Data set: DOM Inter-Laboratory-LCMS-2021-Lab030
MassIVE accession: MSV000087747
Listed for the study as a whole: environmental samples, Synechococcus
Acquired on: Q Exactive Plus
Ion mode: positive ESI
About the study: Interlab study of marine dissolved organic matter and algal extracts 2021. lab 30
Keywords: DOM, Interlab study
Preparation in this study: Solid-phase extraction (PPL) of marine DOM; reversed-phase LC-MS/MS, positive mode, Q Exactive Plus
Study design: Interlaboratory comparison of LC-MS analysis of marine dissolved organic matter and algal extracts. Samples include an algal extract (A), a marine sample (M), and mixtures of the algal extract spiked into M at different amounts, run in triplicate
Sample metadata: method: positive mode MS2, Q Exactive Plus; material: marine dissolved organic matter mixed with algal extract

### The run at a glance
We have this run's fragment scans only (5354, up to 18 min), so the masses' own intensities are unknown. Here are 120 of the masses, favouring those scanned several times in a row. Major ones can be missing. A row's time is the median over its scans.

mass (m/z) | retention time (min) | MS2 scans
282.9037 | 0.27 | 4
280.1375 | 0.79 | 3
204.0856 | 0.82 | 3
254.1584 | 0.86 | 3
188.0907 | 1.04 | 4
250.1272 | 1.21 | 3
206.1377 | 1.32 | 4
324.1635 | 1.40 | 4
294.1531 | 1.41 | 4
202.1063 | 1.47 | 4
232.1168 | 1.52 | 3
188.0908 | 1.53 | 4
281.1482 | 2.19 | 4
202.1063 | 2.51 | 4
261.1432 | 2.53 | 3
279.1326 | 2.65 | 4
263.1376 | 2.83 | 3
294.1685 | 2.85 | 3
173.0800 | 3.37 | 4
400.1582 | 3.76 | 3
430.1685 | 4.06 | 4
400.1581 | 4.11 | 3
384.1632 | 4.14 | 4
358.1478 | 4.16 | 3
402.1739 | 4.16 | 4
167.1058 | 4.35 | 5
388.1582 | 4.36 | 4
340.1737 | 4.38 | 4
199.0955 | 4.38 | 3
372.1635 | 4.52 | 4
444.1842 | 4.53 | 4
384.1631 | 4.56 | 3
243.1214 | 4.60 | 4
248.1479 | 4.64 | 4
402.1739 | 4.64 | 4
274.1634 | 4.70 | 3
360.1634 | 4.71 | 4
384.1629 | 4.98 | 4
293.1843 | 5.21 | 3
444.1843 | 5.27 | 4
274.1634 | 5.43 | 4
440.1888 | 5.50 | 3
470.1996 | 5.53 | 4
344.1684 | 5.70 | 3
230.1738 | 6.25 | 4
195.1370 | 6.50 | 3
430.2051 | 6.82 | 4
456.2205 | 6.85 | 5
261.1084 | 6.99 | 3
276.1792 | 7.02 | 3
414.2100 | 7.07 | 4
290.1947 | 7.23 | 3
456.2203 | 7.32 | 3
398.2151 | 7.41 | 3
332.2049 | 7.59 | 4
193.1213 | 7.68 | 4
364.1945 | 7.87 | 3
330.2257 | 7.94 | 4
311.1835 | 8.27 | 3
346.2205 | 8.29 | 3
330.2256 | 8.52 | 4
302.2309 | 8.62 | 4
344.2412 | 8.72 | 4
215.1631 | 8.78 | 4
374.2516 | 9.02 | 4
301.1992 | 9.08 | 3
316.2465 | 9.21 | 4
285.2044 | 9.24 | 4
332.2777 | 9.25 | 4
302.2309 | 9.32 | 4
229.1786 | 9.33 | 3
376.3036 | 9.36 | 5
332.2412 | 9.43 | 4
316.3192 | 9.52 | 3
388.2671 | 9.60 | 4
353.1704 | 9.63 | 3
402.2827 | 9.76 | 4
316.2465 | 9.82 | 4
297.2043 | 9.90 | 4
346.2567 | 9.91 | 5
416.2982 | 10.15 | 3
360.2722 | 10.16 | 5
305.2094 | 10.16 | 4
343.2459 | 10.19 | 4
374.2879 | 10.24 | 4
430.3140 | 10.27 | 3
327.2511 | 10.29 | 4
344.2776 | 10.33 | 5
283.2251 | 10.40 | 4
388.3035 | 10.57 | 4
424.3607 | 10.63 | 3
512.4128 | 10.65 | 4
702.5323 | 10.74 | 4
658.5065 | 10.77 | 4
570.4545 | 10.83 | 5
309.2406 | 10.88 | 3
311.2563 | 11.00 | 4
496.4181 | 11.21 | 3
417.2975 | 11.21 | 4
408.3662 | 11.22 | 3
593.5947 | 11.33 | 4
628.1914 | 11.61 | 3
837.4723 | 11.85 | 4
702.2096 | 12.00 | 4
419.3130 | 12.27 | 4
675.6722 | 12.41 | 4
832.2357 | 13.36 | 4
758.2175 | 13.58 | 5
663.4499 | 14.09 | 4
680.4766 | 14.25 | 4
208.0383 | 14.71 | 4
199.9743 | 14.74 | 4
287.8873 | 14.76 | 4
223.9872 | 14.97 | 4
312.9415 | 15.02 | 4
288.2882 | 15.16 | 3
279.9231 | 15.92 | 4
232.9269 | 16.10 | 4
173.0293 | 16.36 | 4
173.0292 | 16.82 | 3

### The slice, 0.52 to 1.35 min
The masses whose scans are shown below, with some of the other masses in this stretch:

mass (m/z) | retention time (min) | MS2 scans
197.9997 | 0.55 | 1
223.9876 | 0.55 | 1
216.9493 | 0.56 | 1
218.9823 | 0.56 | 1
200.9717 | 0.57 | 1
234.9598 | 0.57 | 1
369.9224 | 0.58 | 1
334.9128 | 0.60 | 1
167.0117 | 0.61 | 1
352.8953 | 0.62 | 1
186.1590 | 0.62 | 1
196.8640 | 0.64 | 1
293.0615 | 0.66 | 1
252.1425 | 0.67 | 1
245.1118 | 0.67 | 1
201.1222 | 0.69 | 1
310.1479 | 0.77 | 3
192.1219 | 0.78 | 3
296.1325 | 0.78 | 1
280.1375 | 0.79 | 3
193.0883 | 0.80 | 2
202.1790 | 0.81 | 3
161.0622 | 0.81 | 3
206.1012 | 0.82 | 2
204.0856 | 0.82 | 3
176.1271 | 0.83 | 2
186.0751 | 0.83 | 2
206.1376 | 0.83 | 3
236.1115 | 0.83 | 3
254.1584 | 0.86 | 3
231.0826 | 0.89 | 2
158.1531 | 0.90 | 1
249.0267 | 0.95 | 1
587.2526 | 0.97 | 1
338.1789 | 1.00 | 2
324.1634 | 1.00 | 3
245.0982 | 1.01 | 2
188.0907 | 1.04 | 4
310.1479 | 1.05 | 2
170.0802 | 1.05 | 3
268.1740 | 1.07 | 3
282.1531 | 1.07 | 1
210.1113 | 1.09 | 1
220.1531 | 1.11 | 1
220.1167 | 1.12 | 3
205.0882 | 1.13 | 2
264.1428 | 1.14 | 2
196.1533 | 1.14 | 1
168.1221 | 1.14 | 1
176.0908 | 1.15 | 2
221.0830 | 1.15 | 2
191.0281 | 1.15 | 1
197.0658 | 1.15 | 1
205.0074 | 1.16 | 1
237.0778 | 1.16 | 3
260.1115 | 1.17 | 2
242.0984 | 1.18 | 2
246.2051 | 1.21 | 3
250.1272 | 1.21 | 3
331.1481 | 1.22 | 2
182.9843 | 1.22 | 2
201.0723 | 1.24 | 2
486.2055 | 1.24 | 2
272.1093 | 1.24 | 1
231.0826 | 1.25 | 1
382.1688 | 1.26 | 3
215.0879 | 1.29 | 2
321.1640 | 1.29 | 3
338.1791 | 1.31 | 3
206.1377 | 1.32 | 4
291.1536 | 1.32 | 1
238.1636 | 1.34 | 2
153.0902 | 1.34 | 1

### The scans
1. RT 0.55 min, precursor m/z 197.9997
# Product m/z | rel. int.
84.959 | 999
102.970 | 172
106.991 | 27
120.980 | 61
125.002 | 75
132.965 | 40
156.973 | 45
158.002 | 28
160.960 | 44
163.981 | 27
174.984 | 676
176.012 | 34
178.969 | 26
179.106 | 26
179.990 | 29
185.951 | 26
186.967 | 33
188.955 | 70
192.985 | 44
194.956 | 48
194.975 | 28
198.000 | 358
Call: Likely inorganic or metal-containing ion.

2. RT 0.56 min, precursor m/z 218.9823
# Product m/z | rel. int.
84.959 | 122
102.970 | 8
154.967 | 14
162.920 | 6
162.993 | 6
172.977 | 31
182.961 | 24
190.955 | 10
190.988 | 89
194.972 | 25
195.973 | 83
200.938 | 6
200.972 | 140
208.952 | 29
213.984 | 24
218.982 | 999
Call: Likely inorganic or metal-containing ion.

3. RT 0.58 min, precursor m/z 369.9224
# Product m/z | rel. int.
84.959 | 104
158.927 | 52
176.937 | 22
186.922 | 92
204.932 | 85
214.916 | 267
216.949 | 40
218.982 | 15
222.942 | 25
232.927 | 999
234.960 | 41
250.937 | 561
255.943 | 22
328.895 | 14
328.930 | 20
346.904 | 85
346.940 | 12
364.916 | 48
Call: Likely inorganic or metal-containing ion.

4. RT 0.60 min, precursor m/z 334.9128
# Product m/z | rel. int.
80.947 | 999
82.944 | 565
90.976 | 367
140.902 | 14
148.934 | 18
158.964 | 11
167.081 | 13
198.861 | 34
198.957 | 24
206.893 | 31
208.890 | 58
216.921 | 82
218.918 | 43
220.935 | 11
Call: Likely inorganic or metal-containing ion.

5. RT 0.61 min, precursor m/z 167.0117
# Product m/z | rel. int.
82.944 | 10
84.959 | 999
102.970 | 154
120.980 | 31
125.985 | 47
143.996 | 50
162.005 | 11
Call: Likely inorganic or metal-containing ion.

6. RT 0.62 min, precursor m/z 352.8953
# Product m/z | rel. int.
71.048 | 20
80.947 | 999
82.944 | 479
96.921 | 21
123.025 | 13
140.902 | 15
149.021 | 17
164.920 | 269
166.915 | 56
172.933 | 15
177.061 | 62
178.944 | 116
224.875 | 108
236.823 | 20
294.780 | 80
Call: Likely inorganic or metal-containing ion.

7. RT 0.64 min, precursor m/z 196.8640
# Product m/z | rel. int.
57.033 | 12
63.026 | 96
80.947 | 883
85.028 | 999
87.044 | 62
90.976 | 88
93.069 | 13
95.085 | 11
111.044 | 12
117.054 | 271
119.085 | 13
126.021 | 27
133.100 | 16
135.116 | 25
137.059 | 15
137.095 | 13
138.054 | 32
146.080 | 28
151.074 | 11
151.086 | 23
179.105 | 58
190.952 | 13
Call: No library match. Formula: undetermined.

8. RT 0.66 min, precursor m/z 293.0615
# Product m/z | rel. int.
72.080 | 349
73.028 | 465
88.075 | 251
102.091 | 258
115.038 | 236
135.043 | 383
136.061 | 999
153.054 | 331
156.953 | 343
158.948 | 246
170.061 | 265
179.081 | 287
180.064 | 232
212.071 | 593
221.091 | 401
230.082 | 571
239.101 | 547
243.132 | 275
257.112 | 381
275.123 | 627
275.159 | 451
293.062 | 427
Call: Tentative composition C9H18KO8+. This ion alone may not settle the call. Much of the strong signal is not assigned to this ion.

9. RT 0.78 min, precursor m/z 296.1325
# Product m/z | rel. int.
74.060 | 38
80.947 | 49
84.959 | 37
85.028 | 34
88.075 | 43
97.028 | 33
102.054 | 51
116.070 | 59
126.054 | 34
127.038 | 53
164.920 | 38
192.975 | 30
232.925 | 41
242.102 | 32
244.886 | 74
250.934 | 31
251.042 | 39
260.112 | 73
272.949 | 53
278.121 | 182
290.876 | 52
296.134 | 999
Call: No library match. Formula: undetermined. Losses from the precursor: H2O to 278.121, 2 H2O to 260.112, 3 H2O to 242.102, C6H12O6 to 116.070. Fragments with one fitting formula: 127.038 C6H7O3+, 116.070 C5H10NO2+, 102.054 C4H8NO2+, 88.075 C4H10NO+, 74.060 C3H8NO+.

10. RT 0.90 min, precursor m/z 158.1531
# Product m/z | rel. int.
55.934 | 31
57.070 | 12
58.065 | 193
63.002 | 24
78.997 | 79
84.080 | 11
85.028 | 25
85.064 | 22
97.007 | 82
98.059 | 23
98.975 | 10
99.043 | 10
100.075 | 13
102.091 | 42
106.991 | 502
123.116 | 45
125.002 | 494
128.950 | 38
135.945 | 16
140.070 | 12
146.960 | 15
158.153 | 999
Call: Tentative composition C9H20NO+. The call may need more than this one scan.

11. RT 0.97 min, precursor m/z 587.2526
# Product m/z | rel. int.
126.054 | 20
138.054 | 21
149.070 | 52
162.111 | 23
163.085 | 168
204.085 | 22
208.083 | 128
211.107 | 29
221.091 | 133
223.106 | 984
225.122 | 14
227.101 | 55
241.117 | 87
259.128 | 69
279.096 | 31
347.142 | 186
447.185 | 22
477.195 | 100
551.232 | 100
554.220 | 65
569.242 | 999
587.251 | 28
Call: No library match. Formula candidates: C25H39N4O12+ 0.83. If right, neutral C25H38N4O12, [M+H]+. Losses from the precursor: H2O to 569.242, 2 H2O to 551.232.

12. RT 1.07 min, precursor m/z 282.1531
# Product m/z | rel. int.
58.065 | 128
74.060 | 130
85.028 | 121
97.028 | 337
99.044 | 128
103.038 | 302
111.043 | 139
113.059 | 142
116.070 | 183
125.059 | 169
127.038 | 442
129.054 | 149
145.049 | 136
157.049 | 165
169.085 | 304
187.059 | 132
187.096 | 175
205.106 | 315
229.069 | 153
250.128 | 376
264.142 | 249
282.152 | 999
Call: Tentative composition C11H24NO7+.

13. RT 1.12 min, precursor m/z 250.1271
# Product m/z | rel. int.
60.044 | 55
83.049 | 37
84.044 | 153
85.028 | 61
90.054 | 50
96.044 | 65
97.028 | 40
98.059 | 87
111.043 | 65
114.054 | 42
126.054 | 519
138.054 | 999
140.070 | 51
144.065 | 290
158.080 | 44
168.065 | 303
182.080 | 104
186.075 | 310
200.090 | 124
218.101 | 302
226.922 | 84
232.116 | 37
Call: Tentatively COC1OC(CO)C(OC)C(O)C1NC(C)=O or a related isomer (C10H19NO6, [M+H]+). Class: Organooxygen compounds.

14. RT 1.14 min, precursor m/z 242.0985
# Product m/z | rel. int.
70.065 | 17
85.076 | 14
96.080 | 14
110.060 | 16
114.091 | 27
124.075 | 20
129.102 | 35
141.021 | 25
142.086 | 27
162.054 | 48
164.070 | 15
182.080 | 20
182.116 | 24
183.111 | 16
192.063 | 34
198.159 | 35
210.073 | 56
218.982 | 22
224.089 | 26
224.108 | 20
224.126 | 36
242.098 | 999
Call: Tentative composition C9H17NNaO5+.

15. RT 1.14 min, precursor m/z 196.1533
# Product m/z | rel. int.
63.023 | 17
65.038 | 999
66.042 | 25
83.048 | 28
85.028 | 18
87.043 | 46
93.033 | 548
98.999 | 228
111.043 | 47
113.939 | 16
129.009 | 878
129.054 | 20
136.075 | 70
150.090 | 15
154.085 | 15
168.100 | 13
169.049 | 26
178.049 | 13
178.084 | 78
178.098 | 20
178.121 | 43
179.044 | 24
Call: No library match. Formula: undetermined.

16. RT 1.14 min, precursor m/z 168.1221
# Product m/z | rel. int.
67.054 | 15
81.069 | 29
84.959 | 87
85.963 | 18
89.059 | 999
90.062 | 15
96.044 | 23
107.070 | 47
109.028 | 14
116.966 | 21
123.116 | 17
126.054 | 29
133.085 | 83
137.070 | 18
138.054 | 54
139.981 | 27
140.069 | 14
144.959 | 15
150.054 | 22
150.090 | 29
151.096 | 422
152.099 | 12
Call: Fragments: 151.096 C6H15O4+, 89.059 C4H9O2+. [M+NH4]+ of C6H14O4, probably Triethylene glycol, OCCOCCOCCO.
Structure candidates for C6H14O4 [M+NH4]+, most likely first: Triethylene glycol, OCCOCCOCCO: 79% | not listed: 21%

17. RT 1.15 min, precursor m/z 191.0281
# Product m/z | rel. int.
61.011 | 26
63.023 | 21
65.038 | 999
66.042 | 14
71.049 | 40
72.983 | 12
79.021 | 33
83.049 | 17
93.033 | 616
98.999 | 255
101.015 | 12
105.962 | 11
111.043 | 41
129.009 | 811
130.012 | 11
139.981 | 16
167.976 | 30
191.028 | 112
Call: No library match. Formula candidates: C7H12O2PS+ 0.14; C8H12ClOS+ 0.11. Fragments with one fitting formula: 65.038 C5H5+.

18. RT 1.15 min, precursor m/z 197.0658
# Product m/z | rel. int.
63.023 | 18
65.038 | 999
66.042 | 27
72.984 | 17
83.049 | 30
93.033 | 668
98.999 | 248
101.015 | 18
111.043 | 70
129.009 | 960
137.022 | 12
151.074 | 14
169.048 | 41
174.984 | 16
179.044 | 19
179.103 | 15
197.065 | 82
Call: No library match. Formula: undetermined.

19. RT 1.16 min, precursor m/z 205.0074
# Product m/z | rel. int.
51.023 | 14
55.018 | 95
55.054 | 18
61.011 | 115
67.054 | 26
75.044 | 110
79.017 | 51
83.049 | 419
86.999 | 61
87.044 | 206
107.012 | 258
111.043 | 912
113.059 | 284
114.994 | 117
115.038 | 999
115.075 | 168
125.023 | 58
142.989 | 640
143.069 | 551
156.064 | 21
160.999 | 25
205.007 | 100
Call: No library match. Formula: undetermined. Fragments with one fitting formula: 79.017 C5H3O+.

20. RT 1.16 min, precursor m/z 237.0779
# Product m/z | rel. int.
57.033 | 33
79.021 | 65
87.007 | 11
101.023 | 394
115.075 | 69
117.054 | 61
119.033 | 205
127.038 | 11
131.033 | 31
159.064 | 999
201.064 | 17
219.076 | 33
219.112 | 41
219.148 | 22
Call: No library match. Formula candidates: C9H17O5S+ 0.86. If right, neutral C9H16O5S, [M+H]+. Under C9H17O5S+: fragments: 159.064 C7H11O4+, 119.033 C4H7O4+, 117.054 C5H9O3+, 115.075 C6H11O2+, 101.023 C4H5O3+, 79.021 C2H7OS+.

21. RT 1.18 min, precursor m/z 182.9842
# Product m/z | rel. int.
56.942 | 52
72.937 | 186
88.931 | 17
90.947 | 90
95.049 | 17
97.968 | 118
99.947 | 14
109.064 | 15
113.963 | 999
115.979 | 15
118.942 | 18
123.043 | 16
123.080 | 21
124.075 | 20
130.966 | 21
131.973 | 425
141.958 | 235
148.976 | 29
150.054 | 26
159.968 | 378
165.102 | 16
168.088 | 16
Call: Likely inorganic or metal-containing ion.

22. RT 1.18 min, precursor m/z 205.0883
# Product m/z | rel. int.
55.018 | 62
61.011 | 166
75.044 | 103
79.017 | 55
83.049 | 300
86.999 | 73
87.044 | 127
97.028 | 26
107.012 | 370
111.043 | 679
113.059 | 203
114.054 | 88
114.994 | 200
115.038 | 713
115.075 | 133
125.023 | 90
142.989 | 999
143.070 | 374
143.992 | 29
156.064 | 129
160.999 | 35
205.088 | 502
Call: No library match. Formula: undetermined. Fragments with one fitting formula: 143.070 C7H11O3+, 115.075 C6H11O2+, 115.038 C5H7O3+, 113.059 C6H9O2+, 83.049 C5H7O+.

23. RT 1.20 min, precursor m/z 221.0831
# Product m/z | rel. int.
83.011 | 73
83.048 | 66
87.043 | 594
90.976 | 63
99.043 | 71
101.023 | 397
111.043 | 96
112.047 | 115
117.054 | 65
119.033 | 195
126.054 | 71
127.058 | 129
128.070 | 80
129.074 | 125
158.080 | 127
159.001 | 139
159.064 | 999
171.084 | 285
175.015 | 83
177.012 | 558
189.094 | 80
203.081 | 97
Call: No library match. Formula: undetermined. Fragments with one fitting formula: 159.064 C7H11O4+, 158.080 C7H12NO3+, 119.033 C4H7O4+, 101.023 C4H5O3+, 99.043 C5H7O2+.

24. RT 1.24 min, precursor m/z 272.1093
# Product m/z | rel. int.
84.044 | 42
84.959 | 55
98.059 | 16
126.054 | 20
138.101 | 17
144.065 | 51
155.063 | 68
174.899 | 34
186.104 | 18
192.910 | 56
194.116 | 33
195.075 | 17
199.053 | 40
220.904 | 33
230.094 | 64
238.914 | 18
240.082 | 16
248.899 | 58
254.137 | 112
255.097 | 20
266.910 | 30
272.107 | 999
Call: Comes out with scan 13, and together they fit one molecule, C10H19NO6, as [M+H]+ there and [M+Na]+ here. Going by this scan only: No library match. Formula: undetermined. Losses from the precursor: CH4O to 240.082. Fragments with one fitting formula: 144.065 C6H10NO3+, 138.101 C7H12N3+, 98.059 C5H8NO+, 84.044 C4H6NO+. Commonly read as 84.044 (glutamate or glutamine fragment), though other structures fit.

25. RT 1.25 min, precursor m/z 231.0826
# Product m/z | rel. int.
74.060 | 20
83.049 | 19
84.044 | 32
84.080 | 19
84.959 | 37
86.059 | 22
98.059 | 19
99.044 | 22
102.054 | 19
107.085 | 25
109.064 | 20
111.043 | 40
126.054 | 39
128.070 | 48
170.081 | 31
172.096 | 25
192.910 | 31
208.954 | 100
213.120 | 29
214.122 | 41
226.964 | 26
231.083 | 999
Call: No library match. Formula: undetermined. Fragments with one fitting formula: 126.054 C6H8NO2+, 107.085 C8H11+, 86.059 C4H8NO+.

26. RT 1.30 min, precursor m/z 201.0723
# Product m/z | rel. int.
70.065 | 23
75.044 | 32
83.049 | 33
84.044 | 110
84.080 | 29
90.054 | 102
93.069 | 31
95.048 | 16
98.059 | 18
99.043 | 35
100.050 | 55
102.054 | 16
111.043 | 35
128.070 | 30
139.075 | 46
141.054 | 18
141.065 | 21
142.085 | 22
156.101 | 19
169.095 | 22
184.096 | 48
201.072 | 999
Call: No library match. Formula: undetermined. Fragments with one fitting formula: 128.070 C6H10NO2+, 100.050 C3H6N3O+, 84.044 C4H6NO+, 75.044 C3H7O2+, 70.065 C4H8N+. Commonly read as 84.044 (glutamate or glutamine fragment), 70.065 (proline immonium), though other structures fit.

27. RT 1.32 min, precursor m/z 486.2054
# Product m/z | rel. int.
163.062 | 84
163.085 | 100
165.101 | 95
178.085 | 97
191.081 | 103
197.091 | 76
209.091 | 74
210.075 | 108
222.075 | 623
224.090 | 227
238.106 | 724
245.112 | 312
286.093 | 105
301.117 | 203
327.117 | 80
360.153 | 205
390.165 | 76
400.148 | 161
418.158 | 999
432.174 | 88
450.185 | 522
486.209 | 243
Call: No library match. Formula candidates: C21H32N3O10+ 0.39. Losses from the precursor: 2 H2O to 450.185. Fragments with one fitting formula: 165.101 C9H13N2O+.

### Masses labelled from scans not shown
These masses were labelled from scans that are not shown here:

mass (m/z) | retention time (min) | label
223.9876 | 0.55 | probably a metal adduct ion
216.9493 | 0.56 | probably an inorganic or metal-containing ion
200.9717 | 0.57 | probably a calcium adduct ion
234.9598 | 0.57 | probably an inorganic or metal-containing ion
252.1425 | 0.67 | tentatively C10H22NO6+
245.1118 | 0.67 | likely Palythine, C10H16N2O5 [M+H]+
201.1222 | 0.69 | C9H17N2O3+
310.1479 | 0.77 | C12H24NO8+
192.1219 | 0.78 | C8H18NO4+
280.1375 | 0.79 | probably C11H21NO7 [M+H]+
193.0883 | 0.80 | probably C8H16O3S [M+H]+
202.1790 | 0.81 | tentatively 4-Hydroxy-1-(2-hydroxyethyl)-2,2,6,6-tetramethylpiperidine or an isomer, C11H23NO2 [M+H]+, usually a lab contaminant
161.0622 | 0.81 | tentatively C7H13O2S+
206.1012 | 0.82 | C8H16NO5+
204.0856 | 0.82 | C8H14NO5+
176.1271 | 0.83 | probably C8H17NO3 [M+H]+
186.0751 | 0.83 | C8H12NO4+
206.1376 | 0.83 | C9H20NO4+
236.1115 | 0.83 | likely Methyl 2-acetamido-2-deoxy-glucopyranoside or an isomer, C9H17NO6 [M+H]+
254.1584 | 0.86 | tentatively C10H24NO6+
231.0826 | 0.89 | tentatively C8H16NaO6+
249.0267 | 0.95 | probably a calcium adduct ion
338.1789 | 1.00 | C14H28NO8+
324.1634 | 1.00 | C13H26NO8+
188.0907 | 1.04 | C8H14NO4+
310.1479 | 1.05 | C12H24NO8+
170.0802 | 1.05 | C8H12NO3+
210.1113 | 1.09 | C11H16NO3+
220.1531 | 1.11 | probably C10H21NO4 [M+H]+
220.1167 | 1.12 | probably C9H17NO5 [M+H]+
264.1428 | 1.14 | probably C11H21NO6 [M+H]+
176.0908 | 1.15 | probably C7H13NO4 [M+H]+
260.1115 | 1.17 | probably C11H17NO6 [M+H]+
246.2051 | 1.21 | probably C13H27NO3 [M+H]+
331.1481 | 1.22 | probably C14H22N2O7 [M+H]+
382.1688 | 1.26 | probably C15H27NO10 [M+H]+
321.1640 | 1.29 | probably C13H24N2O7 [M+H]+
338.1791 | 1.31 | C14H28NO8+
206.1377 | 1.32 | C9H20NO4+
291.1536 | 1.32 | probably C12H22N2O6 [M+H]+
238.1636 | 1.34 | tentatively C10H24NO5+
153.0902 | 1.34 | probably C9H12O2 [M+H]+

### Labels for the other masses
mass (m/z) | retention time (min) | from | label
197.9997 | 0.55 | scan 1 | probably an inorganic or metal-containing ion
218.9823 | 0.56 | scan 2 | probably an inorganic or metal-containing ion
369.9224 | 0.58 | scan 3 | probably an inorganic or metal-containing ion
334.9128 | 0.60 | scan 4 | probably an inorganic or metal-containing ion
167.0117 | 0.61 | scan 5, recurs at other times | probably an inorganic or metal-containing ion (perhaps background, or a peak's tail)
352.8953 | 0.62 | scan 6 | probably an inorganic or metal-containing ion
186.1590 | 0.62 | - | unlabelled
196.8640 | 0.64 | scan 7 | unlabelled
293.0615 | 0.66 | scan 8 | tentatively C9H18KO8+ (the spectrum may be mixed)
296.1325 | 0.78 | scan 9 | unlabelled
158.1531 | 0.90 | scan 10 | tentatively C9H20NO+
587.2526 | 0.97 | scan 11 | unlabelled
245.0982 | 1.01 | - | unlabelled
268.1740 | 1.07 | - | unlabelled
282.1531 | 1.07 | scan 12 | tentatively C11H24NO7+
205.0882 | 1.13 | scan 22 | unlabelled
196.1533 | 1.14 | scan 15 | unlabelled
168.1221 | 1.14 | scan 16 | likely Triethylene glycol, C6H14O4 [M+NH4]+, usually a lab contaminant
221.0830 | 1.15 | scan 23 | unlabelled
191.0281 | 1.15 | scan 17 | unlabelled
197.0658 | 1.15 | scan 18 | unlabelled
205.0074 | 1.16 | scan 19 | unlabelled
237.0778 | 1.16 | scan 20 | unlabelled
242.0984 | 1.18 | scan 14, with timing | probably [M+Na]+ of the molecule that gives 220.1167 (C9H17NO5)
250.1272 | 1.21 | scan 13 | tentatively COC1OC(CO)C(OC)C(O)C1NC(C)=O or an isomer, C10H19NO6 [M+H]+
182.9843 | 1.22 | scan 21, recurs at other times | probably an inorganic or metal-containing ion (perhaps background, or a peak's tail)
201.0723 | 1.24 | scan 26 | unlabelled
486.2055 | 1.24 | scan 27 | unlabelled
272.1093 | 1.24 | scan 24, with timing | probably [M+Na]+ of the molecule that gives 250.1272 (tentatively COC1OC(CO)C(OC)C(O)C1NC(C)=O or an isomer)
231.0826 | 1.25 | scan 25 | unlabelled
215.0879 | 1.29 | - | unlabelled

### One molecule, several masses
- At 1.12 min, 2 masses probably come from one molecule, C9H17NO5: 220.1167 [M+H]+ and 242.0984 [M+Na]+.
- At 1.21 min, 2 masses probably come from one molecule, tentatively COC1OC(CO)C(OC)C(O)C1NC(C)=O or an isomer (C10H19NO6): 250.1272 [M+H]+ and 272.1093 [M+Na]+.